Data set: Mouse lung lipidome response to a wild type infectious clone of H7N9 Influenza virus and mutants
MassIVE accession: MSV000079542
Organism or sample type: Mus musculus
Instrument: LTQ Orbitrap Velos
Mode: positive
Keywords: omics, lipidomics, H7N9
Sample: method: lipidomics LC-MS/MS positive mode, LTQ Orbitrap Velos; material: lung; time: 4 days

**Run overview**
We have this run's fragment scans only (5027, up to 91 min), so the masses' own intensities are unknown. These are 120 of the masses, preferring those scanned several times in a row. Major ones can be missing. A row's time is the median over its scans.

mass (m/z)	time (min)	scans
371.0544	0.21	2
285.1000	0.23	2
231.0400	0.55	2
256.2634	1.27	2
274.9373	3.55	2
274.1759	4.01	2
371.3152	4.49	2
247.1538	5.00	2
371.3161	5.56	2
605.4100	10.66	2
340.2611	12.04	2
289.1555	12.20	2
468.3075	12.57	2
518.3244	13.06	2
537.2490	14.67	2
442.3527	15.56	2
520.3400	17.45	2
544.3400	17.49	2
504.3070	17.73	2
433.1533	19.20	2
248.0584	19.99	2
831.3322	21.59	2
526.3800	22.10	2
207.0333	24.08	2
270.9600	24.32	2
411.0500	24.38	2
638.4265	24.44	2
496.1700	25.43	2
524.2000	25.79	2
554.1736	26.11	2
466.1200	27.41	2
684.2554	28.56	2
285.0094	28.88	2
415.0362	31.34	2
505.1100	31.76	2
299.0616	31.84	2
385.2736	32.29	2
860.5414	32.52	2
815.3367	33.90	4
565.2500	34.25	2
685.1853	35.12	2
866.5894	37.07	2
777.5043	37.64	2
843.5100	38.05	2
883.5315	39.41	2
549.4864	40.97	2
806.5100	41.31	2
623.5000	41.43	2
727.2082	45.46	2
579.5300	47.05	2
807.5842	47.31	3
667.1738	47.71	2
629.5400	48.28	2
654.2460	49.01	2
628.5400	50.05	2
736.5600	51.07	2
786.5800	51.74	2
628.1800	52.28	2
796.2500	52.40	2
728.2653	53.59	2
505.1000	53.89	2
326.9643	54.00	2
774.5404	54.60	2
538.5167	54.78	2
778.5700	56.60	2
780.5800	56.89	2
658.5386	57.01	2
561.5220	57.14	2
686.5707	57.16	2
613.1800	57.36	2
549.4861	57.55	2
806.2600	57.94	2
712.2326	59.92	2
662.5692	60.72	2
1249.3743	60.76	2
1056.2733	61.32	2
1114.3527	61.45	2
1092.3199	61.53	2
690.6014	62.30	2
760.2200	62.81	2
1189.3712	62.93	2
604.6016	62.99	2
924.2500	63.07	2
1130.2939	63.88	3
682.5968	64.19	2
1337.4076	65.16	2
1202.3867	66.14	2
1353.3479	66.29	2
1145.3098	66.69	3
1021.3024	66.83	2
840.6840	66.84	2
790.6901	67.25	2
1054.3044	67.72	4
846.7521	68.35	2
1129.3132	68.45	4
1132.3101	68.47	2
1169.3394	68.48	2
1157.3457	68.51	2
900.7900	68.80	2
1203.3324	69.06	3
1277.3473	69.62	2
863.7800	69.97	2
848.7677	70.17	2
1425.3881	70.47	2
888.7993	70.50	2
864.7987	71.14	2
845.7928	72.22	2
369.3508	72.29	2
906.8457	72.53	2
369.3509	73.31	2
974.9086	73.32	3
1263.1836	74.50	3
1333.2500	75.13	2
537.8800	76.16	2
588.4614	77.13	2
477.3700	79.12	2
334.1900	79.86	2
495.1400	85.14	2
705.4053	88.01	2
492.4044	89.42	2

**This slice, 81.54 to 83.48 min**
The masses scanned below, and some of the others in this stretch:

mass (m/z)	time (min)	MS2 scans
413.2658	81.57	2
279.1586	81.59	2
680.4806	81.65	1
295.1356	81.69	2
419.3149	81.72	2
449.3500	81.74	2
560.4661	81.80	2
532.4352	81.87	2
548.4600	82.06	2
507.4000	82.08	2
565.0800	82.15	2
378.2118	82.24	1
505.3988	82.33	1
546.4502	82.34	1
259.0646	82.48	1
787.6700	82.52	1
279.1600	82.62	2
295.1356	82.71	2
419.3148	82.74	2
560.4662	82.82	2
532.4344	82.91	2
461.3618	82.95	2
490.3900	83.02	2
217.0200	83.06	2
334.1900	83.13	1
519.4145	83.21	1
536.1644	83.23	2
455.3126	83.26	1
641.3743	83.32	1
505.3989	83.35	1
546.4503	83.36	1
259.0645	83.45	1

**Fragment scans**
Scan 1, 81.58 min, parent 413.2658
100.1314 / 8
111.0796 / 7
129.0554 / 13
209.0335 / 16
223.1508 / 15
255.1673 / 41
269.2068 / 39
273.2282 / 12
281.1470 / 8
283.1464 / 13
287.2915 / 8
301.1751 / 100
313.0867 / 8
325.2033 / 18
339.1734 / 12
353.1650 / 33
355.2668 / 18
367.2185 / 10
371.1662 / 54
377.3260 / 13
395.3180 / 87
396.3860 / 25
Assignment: Ion formula probably C24H38NaO4+.

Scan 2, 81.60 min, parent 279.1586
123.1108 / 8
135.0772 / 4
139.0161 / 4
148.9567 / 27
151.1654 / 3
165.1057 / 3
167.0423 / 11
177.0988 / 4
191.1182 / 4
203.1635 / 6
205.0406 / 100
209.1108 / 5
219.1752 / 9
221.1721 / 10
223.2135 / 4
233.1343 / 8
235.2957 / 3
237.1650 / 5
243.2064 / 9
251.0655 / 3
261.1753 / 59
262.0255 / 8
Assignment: Composition C16H23O4+; not identified further. A better scan would help confirm this. Much of the strong signal is not assigned to this ion.

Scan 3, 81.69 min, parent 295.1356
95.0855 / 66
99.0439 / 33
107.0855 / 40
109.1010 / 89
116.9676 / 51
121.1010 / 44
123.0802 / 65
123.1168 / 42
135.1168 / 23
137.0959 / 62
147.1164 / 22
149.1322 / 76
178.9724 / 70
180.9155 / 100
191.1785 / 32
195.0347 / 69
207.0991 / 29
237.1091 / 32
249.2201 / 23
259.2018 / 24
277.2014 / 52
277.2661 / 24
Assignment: Small ions: 149.1322 C11H17+, 147.1164 C11H15+, 137.0959 C9H13O+, 135.1168 C10H15+, 123.1168 C9H15+, 123.0802 C8H11O+, 121.1010 C9H13+, 109.1010 C8H13+, 107.0855 C8H11+, 99.0439 C5H7O2+, 95.0855 C7H11+. No confident formula. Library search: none.

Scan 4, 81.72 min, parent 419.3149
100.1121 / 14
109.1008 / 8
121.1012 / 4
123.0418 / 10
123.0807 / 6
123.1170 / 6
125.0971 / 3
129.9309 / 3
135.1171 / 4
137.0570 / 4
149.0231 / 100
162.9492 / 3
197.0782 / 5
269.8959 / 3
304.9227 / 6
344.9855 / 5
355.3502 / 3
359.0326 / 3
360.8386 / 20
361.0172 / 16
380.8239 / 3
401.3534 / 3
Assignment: [M+H]+ of C26H42O4; a weak lead is Diisononyl phthalate, CC(C)CCCCCCOC(=O)c1ccccc1C(=O)OCCCCCCC(C)C or something close to it.
Fragment ions: 109.1008 C8H13+; 123.0807 C8H11O+; 123.1170 C9H15+; 135.1171 C10H15+; 149.0231 C8H5O3+
Possible structures for C26H42O4 [M+H]+ (probability): 0.49 Diisononyl phthalate, CC(C)CCCCCCOC(=O)c1ccccc1C(=O)OCCCCCCC(C)C; 0.51 none of these

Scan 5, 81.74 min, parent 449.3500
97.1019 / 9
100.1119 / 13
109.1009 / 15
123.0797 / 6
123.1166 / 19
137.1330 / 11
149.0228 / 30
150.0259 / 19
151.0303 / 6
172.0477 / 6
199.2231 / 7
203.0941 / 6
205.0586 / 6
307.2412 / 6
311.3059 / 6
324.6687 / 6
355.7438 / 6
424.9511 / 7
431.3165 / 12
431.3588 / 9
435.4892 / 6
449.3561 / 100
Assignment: Small ions: 137.1330 C10H17+, 123.1166 C9H15+, 109.1009 C8H13+, 100.1119 C6H14N+, 97.1019 C7H13+. No confident formula. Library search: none.

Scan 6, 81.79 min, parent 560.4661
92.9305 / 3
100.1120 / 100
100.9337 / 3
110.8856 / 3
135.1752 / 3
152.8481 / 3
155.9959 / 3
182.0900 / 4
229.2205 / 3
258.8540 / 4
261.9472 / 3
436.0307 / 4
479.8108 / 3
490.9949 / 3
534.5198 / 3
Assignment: Ion formula probably C35H62NO4+.
Fragment ions: 100.1120 C6H14N+

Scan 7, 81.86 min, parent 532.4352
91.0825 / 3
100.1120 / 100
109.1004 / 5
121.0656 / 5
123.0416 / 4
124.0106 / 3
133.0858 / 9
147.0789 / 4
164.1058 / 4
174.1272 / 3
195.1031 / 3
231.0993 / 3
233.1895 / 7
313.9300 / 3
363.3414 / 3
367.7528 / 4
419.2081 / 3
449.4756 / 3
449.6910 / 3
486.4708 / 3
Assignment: Ion formula probably C33H58NO4+. A better scan would help confirm this.
Fragment ions: 100.1120 C6H14N+; 109.1004 C8H13+; 121.0656 C8H9O+; 233.1895 C16H25O+

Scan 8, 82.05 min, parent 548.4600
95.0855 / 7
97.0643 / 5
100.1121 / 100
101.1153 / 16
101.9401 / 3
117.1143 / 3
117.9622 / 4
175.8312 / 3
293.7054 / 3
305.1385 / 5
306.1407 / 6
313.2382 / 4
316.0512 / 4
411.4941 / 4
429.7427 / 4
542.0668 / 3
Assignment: Small ions: 100.1121 C6H14N+, 95.0855 C7H11+. No confident formula. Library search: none.

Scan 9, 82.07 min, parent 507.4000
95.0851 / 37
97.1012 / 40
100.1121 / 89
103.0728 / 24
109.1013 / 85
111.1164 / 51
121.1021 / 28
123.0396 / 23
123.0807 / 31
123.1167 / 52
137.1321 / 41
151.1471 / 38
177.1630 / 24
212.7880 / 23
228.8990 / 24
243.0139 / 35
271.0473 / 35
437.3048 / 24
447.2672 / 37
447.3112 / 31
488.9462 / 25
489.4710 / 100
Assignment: Small ions: 137.1321 C10H17+, 123.1167 C9H15+, 123.0807 C8H11O+, 111.1164 C8H15+, 109.1013 C8H13+, 100.1121 C6H14N+, 97.1012 C7H13+, 95.0851 C7H11+. No confident formula. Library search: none.

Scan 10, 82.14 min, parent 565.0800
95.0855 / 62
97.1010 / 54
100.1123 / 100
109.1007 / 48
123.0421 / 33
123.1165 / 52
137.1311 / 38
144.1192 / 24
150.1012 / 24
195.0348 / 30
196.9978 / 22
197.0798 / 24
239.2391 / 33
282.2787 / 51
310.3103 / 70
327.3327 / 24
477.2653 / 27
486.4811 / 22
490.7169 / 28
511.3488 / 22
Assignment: Small ions: 123.1165 C9H15+, 109.1007 C8H13+, 100.1123 C6H14N+, 97.1010 C7H13+, 95.0855 C7H11+. No confident formula. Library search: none.

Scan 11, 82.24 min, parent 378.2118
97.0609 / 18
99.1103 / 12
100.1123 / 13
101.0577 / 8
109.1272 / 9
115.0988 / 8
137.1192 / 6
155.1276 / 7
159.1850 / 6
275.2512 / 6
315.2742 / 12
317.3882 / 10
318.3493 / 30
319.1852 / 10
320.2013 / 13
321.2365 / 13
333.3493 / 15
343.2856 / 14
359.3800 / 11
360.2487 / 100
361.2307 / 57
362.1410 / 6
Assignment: Small ions: 159.1850 C9H23N2+, 100.1123 C6H14N+. No confident formula. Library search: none.

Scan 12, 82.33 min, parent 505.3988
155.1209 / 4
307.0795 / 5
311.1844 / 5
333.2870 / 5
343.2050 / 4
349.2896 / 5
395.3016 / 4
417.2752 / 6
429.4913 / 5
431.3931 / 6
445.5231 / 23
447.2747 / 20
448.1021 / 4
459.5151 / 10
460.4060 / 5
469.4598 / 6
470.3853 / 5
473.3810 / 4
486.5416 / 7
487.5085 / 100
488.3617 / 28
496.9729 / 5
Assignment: Ion formula probably C30H53N2O4+. A better scan would help confirm this. Much of the strong signal is not assigned to this ion.

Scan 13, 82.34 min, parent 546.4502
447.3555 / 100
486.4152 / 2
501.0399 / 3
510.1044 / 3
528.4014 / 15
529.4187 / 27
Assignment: Ion formula probably C34H60NO4+. A better scan would help confirm this. Much of the strong signal is not assigned to this ion.

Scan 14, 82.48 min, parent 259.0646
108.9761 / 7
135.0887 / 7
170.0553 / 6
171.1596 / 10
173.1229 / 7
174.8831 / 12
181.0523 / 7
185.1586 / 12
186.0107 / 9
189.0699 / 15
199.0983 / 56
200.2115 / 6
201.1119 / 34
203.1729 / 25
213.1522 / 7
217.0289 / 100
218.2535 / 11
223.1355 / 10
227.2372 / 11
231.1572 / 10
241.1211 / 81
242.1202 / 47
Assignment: Small ions: 170.0553 C6H8N3O3+. No confident formula. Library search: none.

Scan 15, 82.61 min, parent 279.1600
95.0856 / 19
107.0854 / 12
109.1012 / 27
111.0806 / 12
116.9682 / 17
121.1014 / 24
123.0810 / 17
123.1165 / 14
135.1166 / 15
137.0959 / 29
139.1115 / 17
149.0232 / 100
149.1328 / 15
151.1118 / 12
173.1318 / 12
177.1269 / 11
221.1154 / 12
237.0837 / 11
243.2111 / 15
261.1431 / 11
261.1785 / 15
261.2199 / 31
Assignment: C16H23O4+; most likely C16H22O4 as [M+H]+. No structure assigned. A better scan would help confirm this.
Fragment ions: 95.0856 C7H11+; 107.0854 C8H11+; 109.1012 C8H13+; 111.0806 C7H11O+; 121.1014 C9H13+; 123.0810 C8H11O+; 123.1165 C9H15+; 135.1166 C10H15+; 137.0959 C9H13O+; 139.1115 C9H15O+; 149.0232 C8H5O3+; 149.1328 C11H17+; 151.1118 C10H15O+; 173.1318 C13H17+; 177.1269 C12H17O+
Possible structures for C16H22O4 [M+H]+ (probability): 0.10 Dibutyl phthalate, CCCCOC(=O)c1ccccc1C(=O)OCCCC; 0.90 none of these

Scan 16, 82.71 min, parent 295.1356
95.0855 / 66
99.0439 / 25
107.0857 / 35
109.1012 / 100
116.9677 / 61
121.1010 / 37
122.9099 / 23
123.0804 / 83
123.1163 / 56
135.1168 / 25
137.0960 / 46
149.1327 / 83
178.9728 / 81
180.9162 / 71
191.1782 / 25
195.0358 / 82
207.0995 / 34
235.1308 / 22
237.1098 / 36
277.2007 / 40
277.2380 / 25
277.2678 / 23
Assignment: Small ions: 149.1327 C11H17+, 137.0960 C9H13O+, 135.1168 C10H15+, 123.1163 C9H15+, 123.0804 C8H11O+, 121.1010 C9H13+, 109.1012 C8H13+, 107.0857 C8H11+, 99.0439 C5H7O2+, 95.0855 C7H11+. No confident formula. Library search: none.

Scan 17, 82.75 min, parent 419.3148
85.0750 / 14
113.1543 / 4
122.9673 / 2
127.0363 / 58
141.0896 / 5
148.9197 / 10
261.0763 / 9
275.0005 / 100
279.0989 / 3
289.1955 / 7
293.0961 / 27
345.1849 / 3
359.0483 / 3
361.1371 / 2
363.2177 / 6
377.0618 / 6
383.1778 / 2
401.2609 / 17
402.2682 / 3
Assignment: Composition C26H43O4+; not identified further. A better scan would help confirm this. Much of the strong signal is not assigned to this ion.

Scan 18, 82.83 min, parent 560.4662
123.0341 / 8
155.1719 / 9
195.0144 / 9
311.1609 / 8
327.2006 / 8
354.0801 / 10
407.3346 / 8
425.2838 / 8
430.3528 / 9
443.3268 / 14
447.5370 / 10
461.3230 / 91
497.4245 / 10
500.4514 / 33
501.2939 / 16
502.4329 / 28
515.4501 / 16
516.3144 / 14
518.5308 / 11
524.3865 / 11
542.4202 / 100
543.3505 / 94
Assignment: Ion formula probably C35H62NO4+. A better scan would help confirm this. Much of the strong signal is not assigned to this ion.

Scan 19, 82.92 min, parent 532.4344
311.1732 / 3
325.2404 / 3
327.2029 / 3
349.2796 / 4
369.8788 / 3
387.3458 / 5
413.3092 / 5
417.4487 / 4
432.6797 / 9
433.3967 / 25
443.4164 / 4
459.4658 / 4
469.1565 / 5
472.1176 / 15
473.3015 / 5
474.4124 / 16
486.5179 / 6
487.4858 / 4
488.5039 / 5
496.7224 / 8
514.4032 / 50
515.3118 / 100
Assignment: Ion formula probably C33H58NO4+. A better scan would help confirm this.

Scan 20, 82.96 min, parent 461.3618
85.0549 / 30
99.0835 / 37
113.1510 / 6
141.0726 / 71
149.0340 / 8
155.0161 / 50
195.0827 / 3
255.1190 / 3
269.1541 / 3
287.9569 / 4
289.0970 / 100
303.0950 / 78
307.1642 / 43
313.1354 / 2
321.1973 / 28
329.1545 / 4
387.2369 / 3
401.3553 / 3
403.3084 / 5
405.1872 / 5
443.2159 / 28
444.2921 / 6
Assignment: Composition C29H49O4+; not identified further. A better scan would help confirm this. Much of the strong signal is not assigned to this ion.

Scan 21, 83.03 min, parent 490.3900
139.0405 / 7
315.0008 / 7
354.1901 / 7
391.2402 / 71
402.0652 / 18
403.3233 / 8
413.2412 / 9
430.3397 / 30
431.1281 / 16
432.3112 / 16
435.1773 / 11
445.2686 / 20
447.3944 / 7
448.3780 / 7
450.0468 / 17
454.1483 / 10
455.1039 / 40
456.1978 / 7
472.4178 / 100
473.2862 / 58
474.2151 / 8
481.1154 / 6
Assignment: Ion formula probably C30H52NO4+. A better scan would help confirm this. Much of the strong signal is not assigned to this ion.

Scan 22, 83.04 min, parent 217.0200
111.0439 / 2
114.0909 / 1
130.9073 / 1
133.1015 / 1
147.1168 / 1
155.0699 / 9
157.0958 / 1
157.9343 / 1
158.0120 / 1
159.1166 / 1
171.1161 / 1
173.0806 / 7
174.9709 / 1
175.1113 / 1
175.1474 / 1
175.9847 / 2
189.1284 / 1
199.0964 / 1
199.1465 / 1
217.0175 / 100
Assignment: No confident formula. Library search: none.

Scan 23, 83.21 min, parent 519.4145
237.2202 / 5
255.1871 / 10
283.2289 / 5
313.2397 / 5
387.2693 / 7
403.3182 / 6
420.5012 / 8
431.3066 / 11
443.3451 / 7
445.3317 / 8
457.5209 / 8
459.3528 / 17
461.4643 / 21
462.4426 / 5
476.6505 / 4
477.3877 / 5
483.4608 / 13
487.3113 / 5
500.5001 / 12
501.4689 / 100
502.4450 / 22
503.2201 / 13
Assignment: Ion formula probably C31H55N2O4+. A better scan would help confirm this. Much of the strong signal is not assigned to this ion.

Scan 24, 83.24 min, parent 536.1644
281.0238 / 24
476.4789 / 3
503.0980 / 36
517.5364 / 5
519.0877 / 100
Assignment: Likely siloxane background ion. A better scan would help confirm this.

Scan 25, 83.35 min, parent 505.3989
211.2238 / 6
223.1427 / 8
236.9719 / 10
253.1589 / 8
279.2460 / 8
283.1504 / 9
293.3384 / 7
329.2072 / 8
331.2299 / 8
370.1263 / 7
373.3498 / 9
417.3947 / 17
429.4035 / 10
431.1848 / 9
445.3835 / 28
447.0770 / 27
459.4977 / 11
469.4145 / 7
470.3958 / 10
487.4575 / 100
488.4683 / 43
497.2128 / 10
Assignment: Ion formula probably C30H53N2O4+. A better scan would help confirm this. Much of the strong signal is not assigned to this ion.

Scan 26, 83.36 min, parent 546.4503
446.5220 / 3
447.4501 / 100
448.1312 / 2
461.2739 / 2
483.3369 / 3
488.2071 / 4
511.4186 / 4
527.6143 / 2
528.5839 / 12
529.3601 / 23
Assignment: Ion formula probably C34H60NO4+. A better scan would help confirm this. Much of the strong signal is not assigned to this ion.

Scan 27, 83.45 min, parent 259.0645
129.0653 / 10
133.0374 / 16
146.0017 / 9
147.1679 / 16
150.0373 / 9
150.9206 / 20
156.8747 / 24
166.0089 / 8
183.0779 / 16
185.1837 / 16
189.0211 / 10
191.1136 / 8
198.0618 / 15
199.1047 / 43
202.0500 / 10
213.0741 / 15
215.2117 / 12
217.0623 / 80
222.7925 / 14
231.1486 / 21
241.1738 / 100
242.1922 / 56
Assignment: No confident formula. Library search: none.

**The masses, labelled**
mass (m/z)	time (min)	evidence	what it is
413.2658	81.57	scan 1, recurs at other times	tentatively C24H38NaO4+ (perhaps background, or a peak's tail)
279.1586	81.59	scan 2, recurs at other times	probably C16H23O4+ (the spectrum may be mixed) (perhaps background, or a peak's tail)
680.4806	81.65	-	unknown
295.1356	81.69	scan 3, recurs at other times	unknown (perhaps background, or a peak's tail)
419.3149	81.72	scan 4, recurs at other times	tentatively Diisononyl phthalate or an isomer, C26H42O4 [M+H]+, usually a lab contaminant (perhaps background, or a peak's tail)
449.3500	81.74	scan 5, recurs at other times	unknown (perhaps background, or a peak's tail)
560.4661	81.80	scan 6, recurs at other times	tentatively C35H62NO4+ (perhaps background, or a peak's tail)
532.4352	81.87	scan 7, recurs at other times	tentatively C33H58NO4+ (perhaps background, or a peak's tail)
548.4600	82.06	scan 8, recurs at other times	unknown (perhaps background, or a peak's tail)
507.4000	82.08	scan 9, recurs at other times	unknown (perhaps background, or a peak's tail)
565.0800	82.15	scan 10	unknown
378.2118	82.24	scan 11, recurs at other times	unknown (perhaps background, or a peak's tail)
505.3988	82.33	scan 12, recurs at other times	tentatively C30H53N2O4+ (the spectrum may be mixed) (perhaps background, or a peak's tail)
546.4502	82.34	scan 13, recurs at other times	tentatively C34H60NO4+ (the spectrum may be mixed) (perhaps background, or a peak's tail)
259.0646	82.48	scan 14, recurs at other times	unknown (perhaps background, or a peak's tail)
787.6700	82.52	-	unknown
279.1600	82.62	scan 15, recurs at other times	probably C16H22O4 [M+H]+ (perhaps background, or a peak's tail)
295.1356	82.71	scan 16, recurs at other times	unknown (perhaps background, or a peak's tail)
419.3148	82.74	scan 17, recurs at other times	probably C26H43O4+ (the spectrum may be mixed) (perhaps background, or a peak's tail)
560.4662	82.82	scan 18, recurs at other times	tentatively C35H62NO4+ (the spectrum may be mixed) (perhaps background, or a peak's tail)
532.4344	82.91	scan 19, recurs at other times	tentatively C33H58NO4+ (perhaps background, or a peak's tail)
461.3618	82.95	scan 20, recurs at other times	probably C29H49O4+ (the spectrum may be mixed) (perhaps background, or a peak's tail)
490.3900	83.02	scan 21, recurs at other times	tentatively C30H52NO4+ (the spectrum may be mixed) (perhaps background, or a peak's tail)
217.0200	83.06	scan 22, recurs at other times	unknown (perhaps background, or a peak's tail)
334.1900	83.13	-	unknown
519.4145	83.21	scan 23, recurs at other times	tentatively C31H55N2O4+ (the spectrum may be mixed) (perhaps background, or a peak's tail)
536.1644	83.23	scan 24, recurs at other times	probably a siloxane background ion (perhaps background, or a peak's tail)
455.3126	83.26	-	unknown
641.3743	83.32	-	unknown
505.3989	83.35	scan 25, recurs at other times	tentatively C30H53N2O4+ (the spectrum may be mixed) (perhaps background, or a peak's tail)
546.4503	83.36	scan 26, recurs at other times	tentatively C34H60NO4+ (the spectrum may be mixed) (perhaps background, or a peak's tail)
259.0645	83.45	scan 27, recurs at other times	unknown (perhaps background, or a peak's tail)